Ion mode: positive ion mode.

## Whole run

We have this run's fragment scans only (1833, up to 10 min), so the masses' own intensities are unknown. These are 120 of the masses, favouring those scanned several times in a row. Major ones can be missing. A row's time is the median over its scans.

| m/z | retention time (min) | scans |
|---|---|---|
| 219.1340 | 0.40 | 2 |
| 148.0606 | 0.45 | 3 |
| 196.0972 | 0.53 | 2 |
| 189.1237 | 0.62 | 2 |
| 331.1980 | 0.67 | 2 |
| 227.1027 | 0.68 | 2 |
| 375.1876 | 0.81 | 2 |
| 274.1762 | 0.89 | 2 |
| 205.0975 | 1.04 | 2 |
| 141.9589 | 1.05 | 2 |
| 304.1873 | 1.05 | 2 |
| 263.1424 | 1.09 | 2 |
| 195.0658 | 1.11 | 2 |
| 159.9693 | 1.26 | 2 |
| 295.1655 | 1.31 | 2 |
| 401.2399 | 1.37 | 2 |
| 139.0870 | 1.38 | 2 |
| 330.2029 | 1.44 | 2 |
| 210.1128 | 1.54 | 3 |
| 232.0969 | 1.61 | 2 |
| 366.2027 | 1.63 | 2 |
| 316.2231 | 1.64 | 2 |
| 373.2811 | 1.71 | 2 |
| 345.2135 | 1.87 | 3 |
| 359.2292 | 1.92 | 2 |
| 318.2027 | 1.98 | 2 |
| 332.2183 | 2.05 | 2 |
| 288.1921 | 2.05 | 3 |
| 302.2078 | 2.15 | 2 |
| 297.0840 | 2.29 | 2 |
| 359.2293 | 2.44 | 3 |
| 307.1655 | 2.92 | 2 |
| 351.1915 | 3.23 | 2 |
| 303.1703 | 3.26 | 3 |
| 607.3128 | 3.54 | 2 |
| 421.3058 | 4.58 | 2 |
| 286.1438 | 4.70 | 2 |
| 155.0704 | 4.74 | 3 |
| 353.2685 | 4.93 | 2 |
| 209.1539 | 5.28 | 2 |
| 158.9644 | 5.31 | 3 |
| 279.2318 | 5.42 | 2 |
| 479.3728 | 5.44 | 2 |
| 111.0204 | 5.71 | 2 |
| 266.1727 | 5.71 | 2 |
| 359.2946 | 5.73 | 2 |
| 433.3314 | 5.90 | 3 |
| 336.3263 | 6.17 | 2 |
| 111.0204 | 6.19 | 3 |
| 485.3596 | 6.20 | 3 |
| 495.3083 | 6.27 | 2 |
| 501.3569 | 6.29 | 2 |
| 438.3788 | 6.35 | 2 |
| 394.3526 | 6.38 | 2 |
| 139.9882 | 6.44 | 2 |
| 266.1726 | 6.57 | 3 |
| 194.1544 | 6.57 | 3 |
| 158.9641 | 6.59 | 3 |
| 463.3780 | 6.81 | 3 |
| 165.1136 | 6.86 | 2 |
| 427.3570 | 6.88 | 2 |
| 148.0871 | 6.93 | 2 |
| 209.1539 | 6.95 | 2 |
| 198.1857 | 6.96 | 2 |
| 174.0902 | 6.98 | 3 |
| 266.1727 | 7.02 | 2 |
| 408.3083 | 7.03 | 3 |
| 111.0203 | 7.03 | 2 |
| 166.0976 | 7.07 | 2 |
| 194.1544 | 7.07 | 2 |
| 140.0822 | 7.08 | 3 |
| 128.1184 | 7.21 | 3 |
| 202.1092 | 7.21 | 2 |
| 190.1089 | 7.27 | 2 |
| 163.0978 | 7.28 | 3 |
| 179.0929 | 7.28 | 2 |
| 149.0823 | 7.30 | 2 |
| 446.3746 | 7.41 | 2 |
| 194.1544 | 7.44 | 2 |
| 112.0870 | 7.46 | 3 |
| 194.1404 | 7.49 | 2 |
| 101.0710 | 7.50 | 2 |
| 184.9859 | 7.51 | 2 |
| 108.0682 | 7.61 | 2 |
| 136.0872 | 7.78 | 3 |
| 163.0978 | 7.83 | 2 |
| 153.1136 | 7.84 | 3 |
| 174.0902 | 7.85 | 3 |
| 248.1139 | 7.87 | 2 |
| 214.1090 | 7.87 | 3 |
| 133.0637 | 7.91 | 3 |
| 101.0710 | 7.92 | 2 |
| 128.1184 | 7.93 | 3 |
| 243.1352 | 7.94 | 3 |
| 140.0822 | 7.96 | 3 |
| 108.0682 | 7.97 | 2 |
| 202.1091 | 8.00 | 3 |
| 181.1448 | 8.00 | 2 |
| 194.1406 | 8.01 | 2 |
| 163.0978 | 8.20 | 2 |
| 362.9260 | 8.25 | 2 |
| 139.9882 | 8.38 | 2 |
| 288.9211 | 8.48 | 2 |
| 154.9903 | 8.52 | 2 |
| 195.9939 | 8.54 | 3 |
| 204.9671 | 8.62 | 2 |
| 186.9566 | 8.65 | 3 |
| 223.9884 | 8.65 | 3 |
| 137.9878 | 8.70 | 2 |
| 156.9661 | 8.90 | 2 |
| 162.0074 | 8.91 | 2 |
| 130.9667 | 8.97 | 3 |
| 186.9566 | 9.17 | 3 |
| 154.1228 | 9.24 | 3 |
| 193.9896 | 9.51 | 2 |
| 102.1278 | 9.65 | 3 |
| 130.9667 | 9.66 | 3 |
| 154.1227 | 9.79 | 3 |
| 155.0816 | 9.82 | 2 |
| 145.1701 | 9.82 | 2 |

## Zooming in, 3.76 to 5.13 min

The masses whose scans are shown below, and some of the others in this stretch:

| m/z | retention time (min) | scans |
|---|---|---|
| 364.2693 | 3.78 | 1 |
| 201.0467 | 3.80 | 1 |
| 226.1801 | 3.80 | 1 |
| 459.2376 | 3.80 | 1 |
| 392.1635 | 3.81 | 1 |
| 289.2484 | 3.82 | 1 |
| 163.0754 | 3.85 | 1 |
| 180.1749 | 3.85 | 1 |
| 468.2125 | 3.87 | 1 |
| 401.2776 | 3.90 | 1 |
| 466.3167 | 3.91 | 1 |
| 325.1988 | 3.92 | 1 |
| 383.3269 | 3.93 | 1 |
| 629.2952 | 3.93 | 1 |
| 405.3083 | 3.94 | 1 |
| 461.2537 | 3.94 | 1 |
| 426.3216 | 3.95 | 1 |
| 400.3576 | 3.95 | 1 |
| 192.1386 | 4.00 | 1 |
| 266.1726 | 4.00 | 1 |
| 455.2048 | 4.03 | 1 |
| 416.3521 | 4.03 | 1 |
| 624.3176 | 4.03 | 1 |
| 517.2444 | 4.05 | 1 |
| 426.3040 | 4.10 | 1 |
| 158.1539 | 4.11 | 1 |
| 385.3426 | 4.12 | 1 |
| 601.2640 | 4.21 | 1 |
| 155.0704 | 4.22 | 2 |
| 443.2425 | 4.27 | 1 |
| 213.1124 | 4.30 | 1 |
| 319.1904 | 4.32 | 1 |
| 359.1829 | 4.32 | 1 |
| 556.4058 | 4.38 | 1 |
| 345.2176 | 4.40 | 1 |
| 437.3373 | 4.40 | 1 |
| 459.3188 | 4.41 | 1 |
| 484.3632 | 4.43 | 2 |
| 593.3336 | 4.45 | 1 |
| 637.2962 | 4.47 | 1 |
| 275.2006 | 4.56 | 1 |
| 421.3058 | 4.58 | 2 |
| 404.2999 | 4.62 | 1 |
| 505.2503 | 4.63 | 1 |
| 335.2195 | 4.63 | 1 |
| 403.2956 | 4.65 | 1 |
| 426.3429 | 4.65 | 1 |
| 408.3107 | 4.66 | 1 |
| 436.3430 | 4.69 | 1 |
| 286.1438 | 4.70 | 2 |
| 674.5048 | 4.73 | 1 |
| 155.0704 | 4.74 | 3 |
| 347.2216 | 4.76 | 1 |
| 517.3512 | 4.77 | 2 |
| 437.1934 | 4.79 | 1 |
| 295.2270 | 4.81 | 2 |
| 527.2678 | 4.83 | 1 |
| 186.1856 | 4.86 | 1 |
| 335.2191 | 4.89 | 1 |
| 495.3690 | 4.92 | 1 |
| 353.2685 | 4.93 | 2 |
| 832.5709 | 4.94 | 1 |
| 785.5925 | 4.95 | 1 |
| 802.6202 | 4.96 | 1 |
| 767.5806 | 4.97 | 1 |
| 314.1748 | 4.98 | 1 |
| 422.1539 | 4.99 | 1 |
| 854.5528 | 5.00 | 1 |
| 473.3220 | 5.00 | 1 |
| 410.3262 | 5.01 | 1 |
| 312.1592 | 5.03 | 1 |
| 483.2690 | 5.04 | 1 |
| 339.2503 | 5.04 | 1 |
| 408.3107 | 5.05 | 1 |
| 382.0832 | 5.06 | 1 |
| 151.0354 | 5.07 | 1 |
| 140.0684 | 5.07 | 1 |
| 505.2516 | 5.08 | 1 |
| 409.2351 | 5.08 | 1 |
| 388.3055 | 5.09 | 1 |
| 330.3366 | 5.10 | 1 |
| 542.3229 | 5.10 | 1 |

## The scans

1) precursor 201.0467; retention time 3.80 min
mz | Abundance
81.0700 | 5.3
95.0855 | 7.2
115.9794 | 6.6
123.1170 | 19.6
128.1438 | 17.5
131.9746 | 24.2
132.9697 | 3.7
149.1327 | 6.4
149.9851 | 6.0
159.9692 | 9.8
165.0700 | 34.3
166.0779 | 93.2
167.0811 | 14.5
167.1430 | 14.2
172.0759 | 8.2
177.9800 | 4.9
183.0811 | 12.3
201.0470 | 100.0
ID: Composition C13H10Cl+; not identified further.
Fragment ions: 165.0700 C13H9+ loss of HCl; 166.0779 C13H10+•; 201.0470 C13H10Cl+ precursor

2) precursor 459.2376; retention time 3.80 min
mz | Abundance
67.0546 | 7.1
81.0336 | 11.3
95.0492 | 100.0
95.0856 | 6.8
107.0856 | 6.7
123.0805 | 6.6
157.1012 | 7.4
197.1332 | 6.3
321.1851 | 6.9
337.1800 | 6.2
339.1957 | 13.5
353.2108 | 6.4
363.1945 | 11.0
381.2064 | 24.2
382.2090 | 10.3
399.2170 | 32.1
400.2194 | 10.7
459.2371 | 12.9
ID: Composition C26H35O7+; not identified further.
Fragment ions: 67.0546 C5H7+; 81.0336 C5H5O+; 95.0492 C6H7O+; 95.0856 C7H11+; 107.0856 C8H11+; 123.0805 C8H11O+; 157.1012 C12H13+; 197.1332 C15H17+; 321.1851 C22H25O2+; 337.1800 C22H25O3+; 339.1957 C22H27O3+; 353.2108 C23H29O3+; 381.2064 C24H29O4+ loss of C2H6O3; 399.2170 C24H31O5+ loss of C2H4O2; 459.2371 C26H35O7+ precursor

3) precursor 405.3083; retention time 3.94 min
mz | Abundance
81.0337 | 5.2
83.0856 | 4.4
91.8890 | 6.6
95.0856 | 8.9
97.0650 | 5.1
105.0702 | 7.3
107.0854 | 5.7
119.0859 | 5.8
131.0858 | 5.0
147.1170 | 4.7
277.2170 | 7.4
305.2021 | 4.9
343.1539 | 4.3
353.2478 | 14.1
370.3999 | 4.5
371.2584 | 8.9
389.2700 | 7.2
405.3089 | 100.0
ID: Composition C22H42N2NaO3+; not identified further. Another ion of the same compound would help confirm this.

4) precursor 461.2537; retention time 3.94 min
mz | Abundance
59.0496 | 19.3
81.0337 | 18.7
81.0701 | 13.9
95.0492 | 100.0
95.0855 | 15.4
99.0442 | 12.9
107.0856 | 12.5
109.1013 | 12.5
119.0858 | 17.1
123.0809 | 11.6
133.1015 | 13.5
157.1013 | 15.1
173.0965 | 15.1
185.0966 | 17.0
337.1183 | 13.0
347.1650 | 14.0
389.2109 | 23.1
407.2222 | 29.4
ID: Composition C26H37O7+; not identified further.
Fragment ions: 59.0496 C3H7O+; 81.0337 C5H5O+; 81.0701 C6H9+; 95.0492 C6H7O+; 95.0855 C7H11+; 99.0442 C5H7O2+; 107.0856 C8H11+; 109.1013 C8H13+; 119.0858 C9H11+; 123.0809 C8H11O+; 133.1015 C10H13+; 157.1013 C12H13+; 173.0965 C12H13O+; 185.0966 C13H13O+; 347.1650 C23H23O3+; 389.2109 C26H29O3+; 407.2222 C26H31O4+ loss of 3 H2O

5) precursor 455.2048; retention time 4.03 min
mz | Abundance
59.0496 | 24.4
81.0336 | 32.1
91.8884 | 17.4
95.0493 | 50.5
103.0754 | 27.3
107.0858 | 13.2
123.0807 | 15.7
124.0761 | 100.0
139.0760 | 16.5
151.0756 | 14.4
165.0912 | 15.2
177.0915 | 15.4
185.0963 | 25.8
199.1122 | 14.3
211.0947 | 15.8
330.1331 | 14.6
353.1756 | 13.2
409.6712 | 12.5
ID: Ion formula probably C26H31O7+. A better scan would help confirm this.
Chance of each structure: 4% C=C1C(C2C=CC(=O)OC(C)(C)C2CC(=O)OC)CCC2(C)C(c3ccoc3)OC(=O)CC12O as [M+H-H2O]+; 4% CC1(C)C(=O)C=C2OC3(C)C45CC(=O)OC(c6ccoc6)C4(C)CCC35C2(C)C1CC(=O)O as [M+H]+ (in silico); 3% COC(=O)C(O)C1C(C)(C)OC(=O)CC2OC34CC(=O)OC(c5ccoc5)C3(C)CCC(C4)C21C as [M+H-2H2O]+; 89% something else
Fragment ions: 59.0496 C3H7O+; 81.0336 C5H5O+; 95.0493 C6H7O+; 103.0754 C5H11O2+; 107.0858 C8H11+; 123.0807 C8H11O+; 139.0760 C8H11O2+; 151.0756 C9H11O2+; 165.0912 C10H13O2+; 177.0915 C11H13O2+; 185.0963 C13H13O+; 199.1122 C14H15O+; 353.1756 C22H25O4+

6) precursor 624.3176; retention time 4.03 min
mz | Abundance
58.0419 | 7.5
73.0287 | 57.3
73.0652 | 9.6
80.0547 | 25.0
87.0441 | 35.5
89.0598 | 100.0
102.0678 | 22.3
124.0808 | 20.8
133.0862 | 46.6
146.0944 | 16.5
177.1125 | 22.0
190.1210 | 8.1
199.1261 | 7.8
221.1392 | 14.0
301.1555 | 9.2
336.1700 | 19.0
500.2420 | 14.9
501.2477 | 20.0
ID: Small ions: 133.0862 C6H13O3+, 89.0598 C4H9O2+, 87.0441 C4H7O2+, 73.0652 C4H9O+, 73.0287 C3H5O2+. Possible markers: 133.0862 (polyethylene glycol unit), 89.0598 (polyethylene glycol unit). Formula: undetermined. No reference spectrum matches.

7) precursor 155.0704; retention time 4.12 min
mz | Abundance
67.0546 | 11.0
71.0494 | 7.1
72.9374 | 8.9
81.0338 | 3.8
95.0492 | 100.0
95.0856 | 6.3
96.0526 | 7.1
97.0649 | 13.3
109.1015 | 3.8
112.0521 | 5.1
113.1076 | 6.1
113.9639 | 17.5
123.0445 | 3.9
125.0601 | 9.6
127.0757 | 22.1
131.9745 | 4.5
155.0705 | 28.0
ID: Composition C8H11O3+; not identified further.
Fragment ions: 67.0546 C5H7+ loss of C3H4O3; 71.0494 C4H7O+ loss of C4H4O2; 95.0492 C6H7O+ loss of C2H4O2; 97.0649 C6H9O+ loss of C2H2O2; 125.0601 C7H9O2+ loss of CH2O; 127.0757 C7H11O2+ loss of CO; 155.0705 C8H11O3+ precursor

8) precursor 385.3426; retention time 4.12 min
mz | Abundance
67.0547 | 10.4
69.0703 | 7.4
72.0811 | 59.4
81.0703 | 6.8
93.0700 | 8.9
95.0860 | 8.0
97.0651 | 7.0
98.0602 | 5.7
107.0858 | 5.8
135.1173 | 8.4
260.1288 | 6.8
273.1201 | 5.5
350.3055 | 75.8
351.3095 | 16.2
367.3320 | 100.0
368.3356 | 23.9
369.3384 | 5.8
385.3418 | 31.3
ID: C22H45N2O3+; most likely C22H44N2O3 as [M+H]+. No structure assigned.
Fragment ions: 67.0547 C5H7+; 69.0703 C5H9+; 72.0811 C4H10N+; 81.0703 C6H9+; 93.0700 C7H9+; 95.0860 C7H11+; 97.0651 C6H9O+; 98.0602 C5H8NO+; 107.0858 C8H11+; 135.1173 C10H15+; 350.3055 C22H40NO2+ loss of H2O + NH3; 367.3320 C22H43N2O2+ loss of H2O; 385.3418 C22H45N2O3+ precursor

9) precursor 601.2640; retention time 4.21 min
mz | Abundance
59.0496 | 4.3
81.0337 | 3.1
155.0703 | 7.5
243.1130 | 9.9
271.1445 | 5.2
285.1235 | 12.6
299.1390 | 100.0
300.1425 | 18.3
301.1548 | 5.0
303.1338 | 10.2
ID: Composition C33H37N4O7+; not identified further.
Fragment ions: 59.0496 C3H7O+; 155.0703 C8H11O3+; 243.1130 C14H15N2O2+; 271.1445 C16H19N2O2+; 285.1235 C16H17N2O3+; 299.1390 C17H19N2O3+; 301.1548 C17H21N2O3+; 303.1338 C16H19N2O4+

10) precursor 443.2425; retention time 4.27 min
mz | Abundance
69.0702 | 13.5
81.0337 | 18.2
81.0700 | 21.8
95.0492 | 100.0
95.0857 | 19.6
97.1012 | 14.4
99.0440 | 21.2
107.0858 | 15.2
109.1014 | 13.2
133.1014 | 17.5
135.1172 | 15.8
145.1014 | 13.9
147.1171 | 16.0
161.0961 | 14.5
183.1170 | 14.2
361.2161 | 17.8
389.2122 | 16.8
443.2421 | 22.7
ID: Composition C26H35O6+; not identified further.
Fragment ions: 69.0702 C5H9+; 81.0337 C5H5O+; 81.0700 C6H9+; 95.0492 C6H7O+; 95.0857 C7H11+; 97.1012 C7H13+; 99.0440 C5H7O2+; 107.0858 C8H11+; 109.1014 C8H13+; 133.1014 C10H13+; 135.1172 C10H15+; 145.1014 C11H13+; 147.1171 C11H15+; 161.0961 C11H13O+; 183.1170 C14H15+; 361.2161 C25H29O2+; 389.2122 C26H29O3+ loss of 3 H2O; 443.2421 C26H35O6+ precursor

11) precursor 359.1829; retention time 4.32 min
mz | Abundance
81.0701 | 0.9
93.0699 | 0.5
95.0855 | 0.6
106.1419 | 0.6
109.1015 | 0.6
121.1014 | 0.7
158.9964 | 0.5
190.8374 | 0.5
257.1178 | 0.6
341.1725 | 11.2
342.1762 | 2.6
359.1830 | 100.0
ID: C19H28NaO5+; most likely C19H28O5 as [M+Na]+. No structure assigned.
Fragment ions: 81.0701 C6H9+; 93.0699 C7H9+; 95.0855 C7H11+; 109.1015 C8H13+; 121.1014 C9H13+; 257.1178 C16H17O3+; 341.1725 C19H26NaO4+ loss of H2O; 359.1830 C19H28NaO5+ precursor

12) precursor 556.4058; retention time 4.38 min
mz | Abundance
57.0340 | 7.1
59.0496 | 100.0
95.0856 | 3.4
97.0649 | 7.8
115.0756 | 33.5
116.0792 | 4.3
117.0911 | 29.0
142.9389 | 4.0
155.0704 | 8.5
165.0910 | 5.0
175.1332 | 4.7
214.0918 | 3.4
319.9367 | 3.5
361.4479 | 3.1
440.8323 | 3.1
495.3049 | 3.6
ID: C27H58NO10+; most likely C27H54O10 as [M+NH4]+. No structure assigned. Class: Organooxygen compounds.
Chance of each structure for C27H54O10 [M+NH4]+: 11% CC(O)COC(C)COC(C)COC(C)COC(C)COC(C)COC(C)COC(C)COCC1CO1 (in silico); 3% CC(CO)OCC(C)OCC(C)OCC(C)OCC(C)OCC(C)OCC(C)OCC(C)OCC1CO1 (in silico); 86% something else
Fragment ions: 57.0340 C3H5O+; 59.0496 C3H7O+; 97.0649 C6H9O+; 115.0756 C6H11O2+; 117.0911 C6H13O2+; 155.0704 C8H11O3+; 165.0910 C10H13O2+; 175.1332 C9H19O3+

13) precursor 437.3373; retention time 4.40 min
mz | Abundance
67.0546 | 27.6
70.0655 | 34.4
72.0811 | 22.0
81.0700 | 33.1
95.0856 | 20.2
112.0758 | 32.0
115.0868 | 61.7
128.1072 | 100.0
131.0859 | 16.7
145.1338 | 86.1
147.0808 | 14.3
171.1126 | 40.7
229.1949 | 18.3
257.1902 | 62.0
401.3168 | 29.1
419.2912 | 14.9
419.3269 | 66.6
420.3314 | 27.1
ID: C25H45N2O4+; most likely C25H44N2O4 as [M+H]+. No structure assigned.
Fragment ions: 67.0546 C5H7+; 70.0655 C4H8N+; 72.0811 C4H10N+; 81.0700 C6H9+; 95.0856 C7H11+; 112.0758 C6H10NO+; 115.0868 C5H11N2O+; 128.1072 C7H14NO+; 131.0859 C10H11+; 145.1338 C7H17N2O+; 147.0808 C10H11O+; 171.1126 C8H15N2O2+; 229.1949 C17H25+; 401.3168 C25H41N2O2+ loss of 2 H2O; 419.3269 C25H43N2O3+ loss of H2O

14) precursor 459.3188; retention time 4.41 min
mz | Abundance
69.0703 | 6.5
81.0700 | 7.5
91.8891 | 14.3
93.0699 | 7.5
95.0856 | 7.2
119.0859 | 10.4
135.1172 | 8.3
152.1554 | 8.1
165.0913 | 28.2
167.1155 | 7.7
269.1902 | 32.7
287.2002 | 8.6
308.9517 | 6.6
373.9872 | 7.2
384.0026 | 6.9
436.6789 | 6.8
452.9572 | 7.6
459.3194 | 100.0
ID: Appears at about the same time as scan 13, and the two masses fit one molecule, C25H44N2O4, as [M+H]+ there and [M+Na]+ here. The ion is then C25H44N2NaO4+.
Fragment ions: 69.0703 C5H9+; 81.0700 C6H9+; 93.0699 C7H9+; 95.0856 C7H11+; 119.0859 C9H11+; 135.1172 C10H15+; 165.0913 C10H13O2+; 167.1155 C7H16N2NaO+; 287.2002 C19H27O2+; 459.3194 C25H44N2NaO4+ precursor

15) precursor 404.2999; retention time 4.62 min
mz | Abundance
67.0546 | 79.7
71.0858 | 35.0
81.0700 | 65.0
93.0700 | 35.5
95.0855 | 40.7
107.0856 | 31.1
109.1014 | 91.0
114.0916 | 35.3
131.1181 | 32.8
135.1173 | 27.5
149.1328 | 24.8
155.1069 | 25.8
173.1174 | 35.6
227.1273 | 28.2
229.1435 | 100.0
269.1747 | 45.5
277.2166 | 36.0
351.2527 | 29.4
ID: Composition C21H42NO6+; not identified further.
Fragment ions: 67.0546 C5H7+; 71.0858 C5H11+; 81.0700 C6H9+; 93.0700 C7H9+; 95.0855 C7H11+; 107.0856 C8H11+; 109.1014 C8H13+; 135.1173 C10H15+; 149.1328 C11H17+; 155.1069 C9H15O2+; 173.1174 C9H17O3+; 229.1435 C12H21O4+; 277.2166 C18H29O2+; 351.2527 C21H35O4+ loss of 2 H2O + NH3

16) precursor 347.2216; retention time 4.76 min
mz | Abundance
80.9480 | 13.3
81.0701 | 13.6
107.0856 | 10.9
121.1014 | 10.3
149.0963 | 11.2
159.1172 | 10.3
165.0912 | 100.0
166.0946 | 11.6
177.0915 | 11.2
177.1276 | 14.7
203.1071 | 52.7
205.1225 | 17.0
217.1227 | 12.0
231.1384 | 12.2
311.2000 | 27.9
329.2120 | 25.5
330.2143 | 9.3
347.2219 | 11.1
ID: C21H31O4+; most likely C21H30O4 as [M+H]+. No structure assigned.
Chance of each structure for C21H30O4 [M+H]+: 13% Cc1c(C)c2c(c(C)c1O)C=CC(C)(CCCC(C)CCC(=O)O)O2 (in silico); 87% something else
Fragment ions: 81.0701 C6H9+; 107.0856 C8H11+; 121.1014 C9H13+; 149.0963 C10H13O+; 159.1172 C12H15+; 165.0912 C10H13O2+; 177.0915 C11H13O2+; 177.1276 C12H17O+; 203.1071 C13H15O2+; 205.1225 C13H17O2+; 217.1227 C14H17O2+; 231.1384 C15H19O2+; 311.2000 C21H27O2+ loss of 2 H2O; 329.2120 C21H29O3+ loss of H2O; 347.2219 C21H31O4+ precursor

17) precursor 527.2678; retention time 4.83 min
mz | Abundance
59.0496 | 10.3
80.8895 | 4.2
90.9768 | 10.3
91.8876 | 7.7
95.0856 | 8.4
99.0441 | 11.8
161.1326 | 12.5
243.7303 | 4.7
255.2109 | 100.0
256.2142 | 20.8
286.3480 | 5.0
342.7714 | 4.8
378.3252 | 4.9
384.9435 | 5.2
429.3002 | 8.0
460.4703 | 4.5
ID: Small ions: 161.1326 C12H17+, 99.0441 C5H7O2+, 95.0856 C7H11+, 59.0496 C3H7O+. Formula: undetermined. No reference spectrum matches.

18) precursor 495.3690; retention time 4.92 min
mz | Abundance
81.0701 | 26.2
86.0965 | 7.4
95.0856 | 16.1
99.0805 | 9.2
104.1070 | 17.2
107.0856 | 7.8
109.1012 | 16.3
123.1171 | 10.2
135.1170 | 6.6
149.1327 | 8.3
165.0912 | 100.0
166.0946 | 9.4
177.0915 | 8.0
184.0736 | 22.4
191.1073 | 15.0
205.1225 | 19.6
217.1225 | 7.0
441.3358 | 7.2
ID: C29H51O6+; most likely C29H50O6 as [M+H]+. No structure assigned. Class: Prenol lipids.
Fragment ions: 81.0701 C6H9+; 95.0856 C7H11+; 99.0805 C6H11O+; 107.0856 C8H11+; 109.1012 C8H13+; 123.1171 C9H15+; 135.1170 C10H15+; 149.1327 C11H17+; 165.0912 C10H13O2+; 177.0915 C11H13O2+; 191.1073 C12H15O2+; 205.1225 C13H17O2+; 217.1225 C14H17O2+; 441.3358 C29H45O3+ loss of 3 H2O

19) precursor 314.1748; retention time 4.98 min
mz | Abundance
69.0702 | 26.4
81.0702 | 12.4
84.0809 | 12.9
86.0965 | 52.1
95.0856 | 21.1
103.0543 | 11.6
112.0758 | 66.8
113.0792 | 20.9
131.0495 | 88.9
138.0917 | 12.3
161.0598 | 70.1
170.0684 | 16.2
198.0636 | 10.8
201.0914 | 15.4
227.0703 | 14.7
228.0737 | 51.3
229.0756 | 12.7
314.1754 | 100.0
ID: Composition C19H24NO3+; not identified further.
Fragment ions: 69.0702 C5H9+; 81.0702 C6H9+; 84.0809 C5H10N+; 86.0965 C5H12N+; 95.0856 C7H11+; 103.0543 C8H7+; 112.0758 C6H10NO+; 131.0495 C9H7O+; 138.0917 C8H12NO+; 161.0598 C10H9O2+; 201.0914 C13H13O2+; 227.0703 C14H11O3+ loss of C5H13N; 314.1754 C19H24NO3+ precursor

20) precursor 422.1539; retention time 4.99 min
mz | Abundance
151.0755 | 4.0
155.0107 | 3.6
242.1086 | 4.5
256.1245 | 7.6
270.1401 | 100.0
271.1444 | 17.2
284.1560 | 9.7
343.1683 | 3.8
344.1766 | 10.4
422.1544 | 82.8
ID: [M+H]+ of C20H24FN3O4S; a weak lead is CC(C)c1nc(N(C)S(C)(=O)=O)nc(-c2ccc(F)cc2)c1C=CC1OCCO1 or something close to it.
Fragment ions: 151.0755 C9H11O2+; 242.1086 C14H13FN3+; 256.1245 C15H15FN3+; 270.1401 C16H17FN3+; 284.1560 C17H19FN3+; 344.1766 C19H23FN3O2+ loss of CH2O2S; 422.1544 C20H25FN3O4S+ precursor

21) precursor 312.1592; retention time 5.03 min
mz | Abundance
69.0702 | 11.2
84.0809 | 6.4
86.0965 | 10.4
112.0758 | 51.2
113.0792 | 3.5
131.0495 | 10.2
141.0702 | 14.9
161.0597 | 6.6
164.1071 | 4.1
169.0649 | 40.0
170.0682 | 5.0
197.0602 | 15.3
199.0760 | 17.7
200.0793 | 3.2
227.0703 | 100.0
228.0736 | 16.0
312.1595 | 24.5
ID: [M+H]+ of C19H21NO3, probably Piperettine, O=C(C=CC=CC=Cc1ccc2c(c1)OCO2)N1CCCCC1.
Chance of each structure for C19H21NO3 [M+H]+: 72% Piperettine, O=C(C=CC=CC=Cc1ccc2c(c1)OCO2)N1CCCCC1; 28% something else
Fragment ions: 69.0702 C5H9+; 84.0809 C5H10N+ tetrahydropyridinium (piperidine type); 86.0965 C5H12N+ (piece *N1CCCCC1); 112.0758 C6H10NO+ (piece *C(=O)N1CCCCC1); 131.0495 C9H7O+; 141.0702 C11H9+; 161.0597 C10H9O2+; 164.1071 C10H14NO+ (piece *C=CC=CC(=O)N1CCCCC1); 169.0649 C12H9O+; 197.0602 C13H9O2+; 199.0760 C13H11O2+ (piece *C=CC=CC=Cc1ccc2c(c1)OCO2); 227.0703 C14H11O3+ (piece *C(=O)C=CC=CC=Cc1ccc2c(c1)OCO2); 312.1595 C19H22NO3+ precursor

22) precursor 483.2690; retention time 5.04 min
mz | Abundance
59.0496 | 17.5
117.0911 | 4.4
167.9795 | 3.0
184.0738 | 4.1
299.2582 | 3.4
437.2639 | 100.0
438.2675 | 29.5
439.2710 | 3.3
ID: Neutral losses: CH2O2 to 437.2639. Small ions: 59.0496 C3H7O+. Formula candidates: C24H39N2O8+, score 0.34. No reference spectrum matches.

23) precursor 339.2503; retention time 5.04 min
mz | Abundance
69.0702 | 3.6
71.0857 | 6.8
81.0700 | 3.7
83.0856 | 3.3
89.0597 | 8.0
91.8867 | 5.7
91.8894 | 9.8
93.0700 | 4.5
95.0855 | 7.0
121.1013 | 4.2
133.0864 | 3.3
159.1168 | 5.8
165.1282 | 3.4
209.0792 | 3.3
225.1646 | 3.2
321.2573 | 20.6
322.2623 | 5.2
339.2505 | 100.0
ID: Ion formula probably C18H36NaO4+. A better scan would help confirm this.

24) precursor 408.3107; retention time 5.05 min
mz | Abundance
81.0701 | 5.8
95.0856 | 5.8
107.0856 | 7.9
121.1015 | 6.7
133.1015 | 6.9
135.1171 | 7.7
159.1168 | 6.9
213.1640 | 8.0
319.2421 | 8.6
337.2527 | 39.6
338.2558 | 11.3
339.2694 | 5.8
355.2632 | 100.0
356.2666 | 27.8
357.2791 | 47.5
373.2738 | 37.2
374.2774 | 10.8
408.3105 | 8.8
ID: [M+NH4]+ of C24H38O4; a weak lead is 7alpha-hydroxy-3-oxo-5beta-cholan-24-oate, CC(CCC(=O)O)C1CCC2C3C(O)CC4CC(=O)CCC4(C)C3CCC12C or something close to it. Class: Steroids and steroid derivatives.
Chance of each structure for C24H38O4 [M+NH4]+: 42% 7alpha-hydroxy-3-oxo-5beta-cholan-24-oate, CC(CCC(=O)O)C1CCC2C3C(O)CC4CC(=O)CCC4(C)C3CCC12C; 24% 12alpha-hydroxy-3-oxo-5beta-cholan-24-oate, CC(CCC(=O)O)C1CCC2C3CCC4CC(=O)CCC4(C)C3CC(O)C12C; 6% 3beta-Hydroxy-11-oxo-5beta-cholan-24-oic Acid, CC(CCC(=O)O)C1CCC2C3CCC4CC(O)CCC4(C)C3C(=O)CC12C; 5% CC(CCC(=O)O)C1CCC2C3CC(=O)C4CC(O)CCC4(C)C3CCC12C; 23% something else
Fragment ions: 81.0701 C6H9+; 95.0856 C7H11+; 107.0856 C8H11+; 121.1015 C9H13+; 133.1015 C10H13+; 135.1171 C10H15+; 159.1168 C12H15+; 213.1640 C16H21+; 319.2421 C24H31+; 337.2527 C24H33O+; 355.2632 C24H35O2+ loss of 2 H2O + NH3; 373.2738 C24H37O3+ loss of H2O + NH3; 408.3105 C24H42NO4+ precursor

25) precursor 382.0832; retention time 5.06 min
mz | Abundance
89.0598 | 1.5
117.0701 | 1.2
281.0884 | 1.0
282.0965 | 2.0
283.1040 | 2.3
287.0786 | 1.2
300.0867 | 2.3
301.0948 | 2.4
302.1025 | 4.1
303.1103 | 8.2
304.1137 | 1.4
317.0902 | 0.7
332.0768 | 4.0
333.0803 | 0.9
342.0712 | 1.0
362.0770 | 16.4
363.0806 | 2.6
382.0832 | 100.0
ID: [M+H]+ of celecoxib (C17H14F3N3O2S); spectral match. Cc1ccc(-c2cc(C(F)(F)F)nn2-c2ccc(S(N)(=O)=O)cc2)cc1.
Fragment ions: 281.0884 C17H11F2N2+; 282.0965 C17H12F2N2+•; 283.1040 C17H13F2N2+ loss of H2FNO2S; 287.0786 C16H10F3N2+ loss of CH5NO2S; 300.0867 C17H15FNOS+ loss of F2N2O; 301.0948 C17H12F3N2+ (piece *c1ccc(-n2nc(C(F)(F)F)cc2-c2ccc(C)cc2)cc1); 302.1025 C17H13F3N2+•; 303.1103 C17H14F3N2+ (piece *c1ccc(-n2nc(C(F)(F)F)cc2-c2ccc(C)cc2)cc1); 317.0902 C17H12F3N2O+ loss of H3NOS; 332.0768 C17H11F3N2O2+•; 362.0770 C17H14F2N3O2S+ loss of HF; 382.0832 C17H15F3N3O2S+ precursor

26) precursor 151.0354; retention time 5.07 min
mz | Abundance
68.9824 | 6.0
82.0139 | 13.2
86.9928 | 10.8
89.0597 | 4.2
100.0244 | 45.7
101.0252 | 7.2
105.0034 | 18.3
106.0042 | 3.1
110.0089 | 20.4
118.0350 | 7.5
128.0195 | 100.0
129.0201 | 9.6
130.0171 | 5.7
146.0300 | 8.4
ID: Reads as magnesium adduct ion (MgC5H7N2O2+).

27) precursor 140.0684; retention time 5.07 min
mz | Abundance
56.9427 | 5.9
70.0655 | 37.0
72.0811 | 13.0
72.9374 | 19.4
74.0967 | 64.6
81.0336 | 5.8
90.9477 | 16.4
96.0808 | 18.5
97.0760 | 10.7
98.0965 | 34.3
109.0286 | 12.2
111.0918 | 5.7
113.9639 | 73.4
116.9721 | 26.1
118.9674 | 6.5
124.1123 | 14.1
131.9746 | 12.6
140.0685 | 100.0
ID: Small ions: 72.0811 C4H10N+, 70.0655 C4H8N+. Possible markers: 70.0655 (proline immonium). Formula: undetermined. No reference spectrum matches.

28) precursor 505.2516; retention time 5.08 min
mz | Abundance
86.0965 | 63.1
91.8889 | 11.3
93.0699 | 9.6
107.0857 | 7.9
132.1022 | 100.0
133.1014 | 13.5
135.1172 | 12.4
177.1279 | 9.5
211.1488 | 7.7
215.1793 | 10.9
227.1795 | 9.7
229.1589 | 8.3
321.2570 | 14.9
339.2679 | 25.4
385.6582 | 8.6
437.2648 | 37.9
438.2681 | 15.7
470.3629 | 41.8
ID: Small ions: 135.1172 C10H15+, 133.1014 C10H13+, 132.1022 C6H14NO2+, 107.0857 C8H11+, 93.0699 C7H9+, 86.0965 C5H12N+. Possible markers: 86.0965 (leucine or isoleucine immonium). Formula: undetermined. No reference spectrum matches.

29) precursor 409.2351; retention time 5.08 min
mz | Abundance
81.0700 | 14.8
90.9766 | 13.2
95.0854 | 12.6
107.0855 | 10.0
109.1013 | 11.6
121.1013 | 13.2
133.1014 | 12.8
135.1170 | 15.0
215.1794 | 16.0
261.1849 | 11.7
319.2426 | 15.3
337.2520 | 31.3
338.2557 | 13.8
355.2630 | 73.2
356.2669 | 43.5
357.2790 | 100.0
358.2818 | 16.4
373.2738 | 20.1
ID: Composition C21H38KO5+; not identified further. Another ion of the same compound would help confirm this. Much of the strong signal is not assigned to this ion.

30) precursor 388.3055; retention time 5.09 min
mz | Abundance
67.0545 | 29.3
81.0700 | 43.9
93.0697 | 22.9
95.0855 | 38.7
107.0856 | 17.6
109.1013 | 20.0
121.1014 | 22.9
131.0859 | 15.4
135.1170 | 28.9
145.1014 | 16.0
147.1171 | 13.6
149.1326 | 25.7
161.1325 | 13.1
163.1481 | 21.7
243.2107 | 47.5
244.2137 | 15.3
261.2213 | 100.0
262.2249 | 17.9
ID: A weak lead: MG 18:2;O, C21H38O5, [M+NH4]+.
Fragment ions: 67.0545 C5H7+; 81.0700 C6H9+; 93.0697 C7H9+; 95.0855 C7H11+; 107.0856 C8H11+; 109.1013 C8H13+; 121.1014 C9H13+; 131.0859 C10H11+; 135.1170 C10H15+; 145.1014 C11H13+; 147.1171 C11H15+; 149.1326 C11H17+; 161.1325 C12H17+; 163.1481 C12H19+; 243.2107 C18H27+; 261.2213 C18H29O+

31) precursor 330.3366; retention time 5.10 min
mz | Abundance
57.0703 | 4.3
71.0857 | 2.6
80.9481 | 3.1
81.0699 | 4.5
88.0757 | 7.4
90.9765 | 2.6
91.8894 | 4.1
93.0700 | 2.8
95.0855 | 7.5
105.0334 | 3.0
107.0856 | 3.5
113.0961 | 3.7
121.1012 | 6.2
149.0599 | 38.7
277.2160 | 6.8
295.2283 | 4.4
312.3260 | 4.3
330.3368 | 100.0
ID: C20H44NO2+; most likely C20H40O2 as [M+NH4]+. No structure assigned.

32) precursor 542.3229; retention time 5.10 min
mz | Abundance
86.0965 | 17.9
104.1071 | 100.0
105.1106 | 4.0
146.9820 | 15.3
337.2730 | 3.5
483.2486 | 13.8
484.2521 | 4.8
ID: C26H50NNaO7P+; most likely C26H50NO7P as [M+Na]+. No structure assigned. Class: Glycerophospholipids.
Fragment ions: 86.0965 C5H12N+; 104.1071 C5H14NO+; 146.9820 C2H5NaO4P+; 483.2486 C23H41NaO7P+ loss of C3H9N

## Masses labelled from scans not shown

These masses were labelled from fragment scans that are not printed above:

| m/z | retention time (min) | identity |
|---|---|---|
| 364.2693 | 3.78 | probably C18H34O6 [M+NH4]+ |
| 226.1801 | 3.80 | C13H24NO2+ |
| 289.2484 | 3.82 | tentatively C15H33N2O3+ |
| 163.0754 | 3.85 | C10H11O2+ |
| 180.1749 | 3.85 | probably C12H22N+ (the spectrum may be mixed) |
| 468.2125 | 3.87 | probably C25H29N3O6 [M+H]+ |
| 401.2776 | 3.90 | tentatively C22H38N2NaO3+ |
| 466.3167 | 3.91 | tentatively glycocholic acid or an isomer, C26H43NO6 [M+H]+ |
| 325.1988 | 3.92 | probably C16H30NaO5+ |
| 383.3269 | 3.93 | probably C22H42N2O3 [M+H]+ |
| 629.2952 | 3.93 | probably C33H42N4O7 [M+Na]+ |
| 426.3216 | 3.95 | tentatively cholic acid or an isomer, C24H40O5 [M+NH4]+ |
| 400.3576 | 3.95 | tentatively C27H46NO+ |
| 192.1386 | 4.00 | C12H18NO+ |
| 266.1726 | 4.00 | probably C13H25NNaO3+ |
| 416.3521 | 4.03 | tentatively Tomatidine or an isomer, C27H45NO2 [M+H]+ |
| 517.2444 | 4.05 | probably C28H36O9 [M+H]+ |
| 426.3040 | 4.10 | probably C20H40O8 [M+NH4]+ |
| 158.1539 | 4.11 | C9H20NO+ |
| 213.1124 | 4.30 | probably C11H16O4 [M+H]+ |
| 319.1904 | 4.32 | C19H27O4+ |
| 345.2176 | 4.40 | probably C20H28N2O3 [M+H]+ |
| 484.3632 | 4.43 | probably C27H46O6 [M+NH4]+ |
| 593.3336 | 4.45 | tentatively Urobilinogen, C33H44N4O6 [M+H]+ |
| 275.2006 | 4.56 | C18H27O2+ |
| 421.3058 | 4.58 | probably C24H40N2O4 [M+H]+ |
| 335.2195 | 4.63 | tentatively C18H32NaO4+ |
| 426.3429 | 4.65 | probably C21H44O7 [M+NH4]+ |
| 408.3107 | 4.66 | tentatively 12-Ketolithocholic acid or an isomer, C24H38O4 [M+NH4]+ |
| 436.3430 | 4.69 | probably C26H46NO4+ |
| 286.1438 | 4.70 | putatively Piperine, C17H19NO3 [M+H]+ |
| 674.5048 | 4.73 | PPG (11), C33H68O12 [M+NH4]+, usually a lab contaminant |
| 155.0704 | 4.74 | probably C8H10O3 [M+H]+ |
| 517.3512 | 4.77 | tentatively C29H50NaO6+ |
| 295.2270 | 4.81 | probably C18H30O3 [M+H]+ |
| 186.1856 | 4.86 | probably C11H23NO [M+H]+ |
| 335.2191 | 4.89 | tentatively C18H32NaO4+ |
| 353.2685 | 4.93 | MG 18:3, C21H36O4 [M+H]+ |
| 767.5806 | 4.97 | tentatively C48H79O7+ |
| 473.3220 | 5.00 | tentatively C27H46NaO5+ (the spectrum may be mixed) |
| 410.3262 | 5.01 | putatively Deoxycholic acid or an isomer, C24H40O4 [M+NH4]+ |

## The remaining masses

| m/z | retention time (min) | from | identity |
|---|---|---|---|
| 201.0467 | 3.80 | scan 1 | C13H10Cl+ |
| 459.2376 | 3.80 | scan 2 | C26H35O7+ |
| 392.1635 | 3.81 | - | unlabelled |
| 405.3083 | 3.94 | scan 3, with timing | probably [M+Na]+ of the molecule that gives 383.3269 (C22H42N2O3) |
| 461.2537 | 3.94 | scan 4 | C26H37O7+ |
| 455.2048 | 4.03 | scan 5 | tentatively C26H31O7+ |
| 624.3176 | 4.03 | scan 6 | unlabelled |
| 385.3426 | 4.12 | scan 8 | probably C22H44N2O3 [M+H]+ |
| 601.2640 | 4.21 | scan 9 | C33H37N4O7+ |
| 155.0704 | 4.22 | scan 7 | C8H11O3+ |
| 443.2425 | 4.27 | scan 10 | C26H35O6+ |
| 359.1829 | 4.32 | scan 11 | probably C19H28O5 [M+Na]+ |
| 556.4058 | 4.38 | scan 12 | probably C27H54O10 [M+NH4]+ |
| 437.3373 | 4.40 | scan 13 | probably C25H44N2O4 [M+H]+ |
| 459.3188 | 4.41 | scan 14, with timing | probably [M+Na]+ of the molecule that gives 437.3373 (C25H44N2O4) |
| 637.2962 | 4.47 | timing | probably [M+2Na-H]+ of the molecule that gives 593.3336 (tentatively Urobilinogen) |
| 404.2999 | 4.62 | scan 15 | C21H42NO6+ |
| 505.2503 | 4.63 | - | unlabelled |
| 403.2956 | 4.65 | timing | probably [M+H-H2O]+ of the molecule that gives 421.3058 (C24H40N2O4) |
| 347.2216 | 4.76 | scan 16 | probably C21H30O4 [M+H]+ |
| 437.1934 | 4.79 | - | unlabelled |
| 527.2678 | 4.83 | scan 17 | unlabelled |
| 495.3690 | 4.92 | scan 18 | probably C29H50O6 [M+H]+ |
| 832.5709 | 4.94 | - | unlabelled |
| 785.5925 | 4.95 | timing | probably [2M+H]+ of the molecule that gives 410.3262 (putatively Deoxycholic acid or an isomer) |
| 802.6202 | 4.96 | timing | probably [2M+NH4]+ of the molecule that gives 410.3262 (putatively Deoxycholic acid or an isomer) |
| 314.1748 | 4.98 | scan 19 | C19H24NO3+ |
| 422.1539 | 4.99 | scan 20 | tentatively CC(C)c1nc(N(C)S(C)(=O)=O)nc(-c2ccc(F)cc2)c1C=CC1OCCO1 or an isomer, C20H24FN3O4S [M+H]+ |
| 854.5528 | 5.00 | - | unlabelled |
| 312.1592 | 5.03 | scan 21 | likely Piperettine, C19H21NO3 [M+H]+ |
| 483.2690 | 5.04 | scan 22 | unlabelled |
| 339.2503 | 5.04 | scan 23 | tentatively C18H36NaO4+ |
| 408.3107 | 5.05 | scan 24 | tentatively 7alpha-hydroxy-3-oxo-5beta-cholan-24-oate or an isomer, C24H38O4 [M+NH4]+ |
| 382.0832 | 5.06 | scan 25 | putatively celecoxib, C17H14F3N3O2S [M+H]+ |
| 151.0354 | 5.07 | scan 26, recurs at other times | probably a magnesium adduct ion (perhaps background, or a peak's tail) |
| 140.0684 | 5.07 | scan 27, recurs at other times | unlabelled (perhaps background, or a peak's tail) |
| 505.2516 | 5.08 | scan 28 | unlabelled |
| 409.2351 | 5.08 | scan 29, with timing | probably [M+K]+ of the molecule that gives 388.3055 (tentatively MG 18:2;O) |
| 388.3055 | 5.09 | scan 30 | tentatively MG 18:2;O, C21H38O5 [M+NH4]+ |
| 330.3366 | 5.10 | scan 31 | probably C20H40O2 [M+NH4]+ |
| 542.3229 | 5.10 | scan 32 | probably C26H50NO7P [M+Na]+ |

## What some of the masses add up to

- At 3.93 min, 2 masses probably come from one molecule, C22H42N2O3: 383.3269 [M+H]+ and 405.3083 [M+Na]+.
- At 4.40 min, 2 masses probably come from one molecule, C25H44N2O4: 437.3373 [M+H]+ and 459.3188 [M+Na]+.
- At 4.45 min, 2 masses probably come from one molecule, tentatively Urobilinogen (C33H44N4O6): 593.3336 [M+H]+ and 637.2962 [M+2Na-H]+.
- At 4.58 min, 2 masses probably come from one molecule, C24H40N2O4: 421.3058 [M+H]+ and 403.2956 [M+H-H2O]+.
- At 5.01 min, 3 masses probably come from one molecule, putatively Deoxycholic acid or an isomer (C24H40O4): 410.3262 [M+NH4]+, 785.5925 [2M+H]+ and 802.6202 [2M+NH4]+.
- At 5.09 min, 2 masses probably come from one molecule, tentatively MG 18:2;O (C21H38O5): 388.3055 [M+NH4]+ and 409.2351 [M+K]+.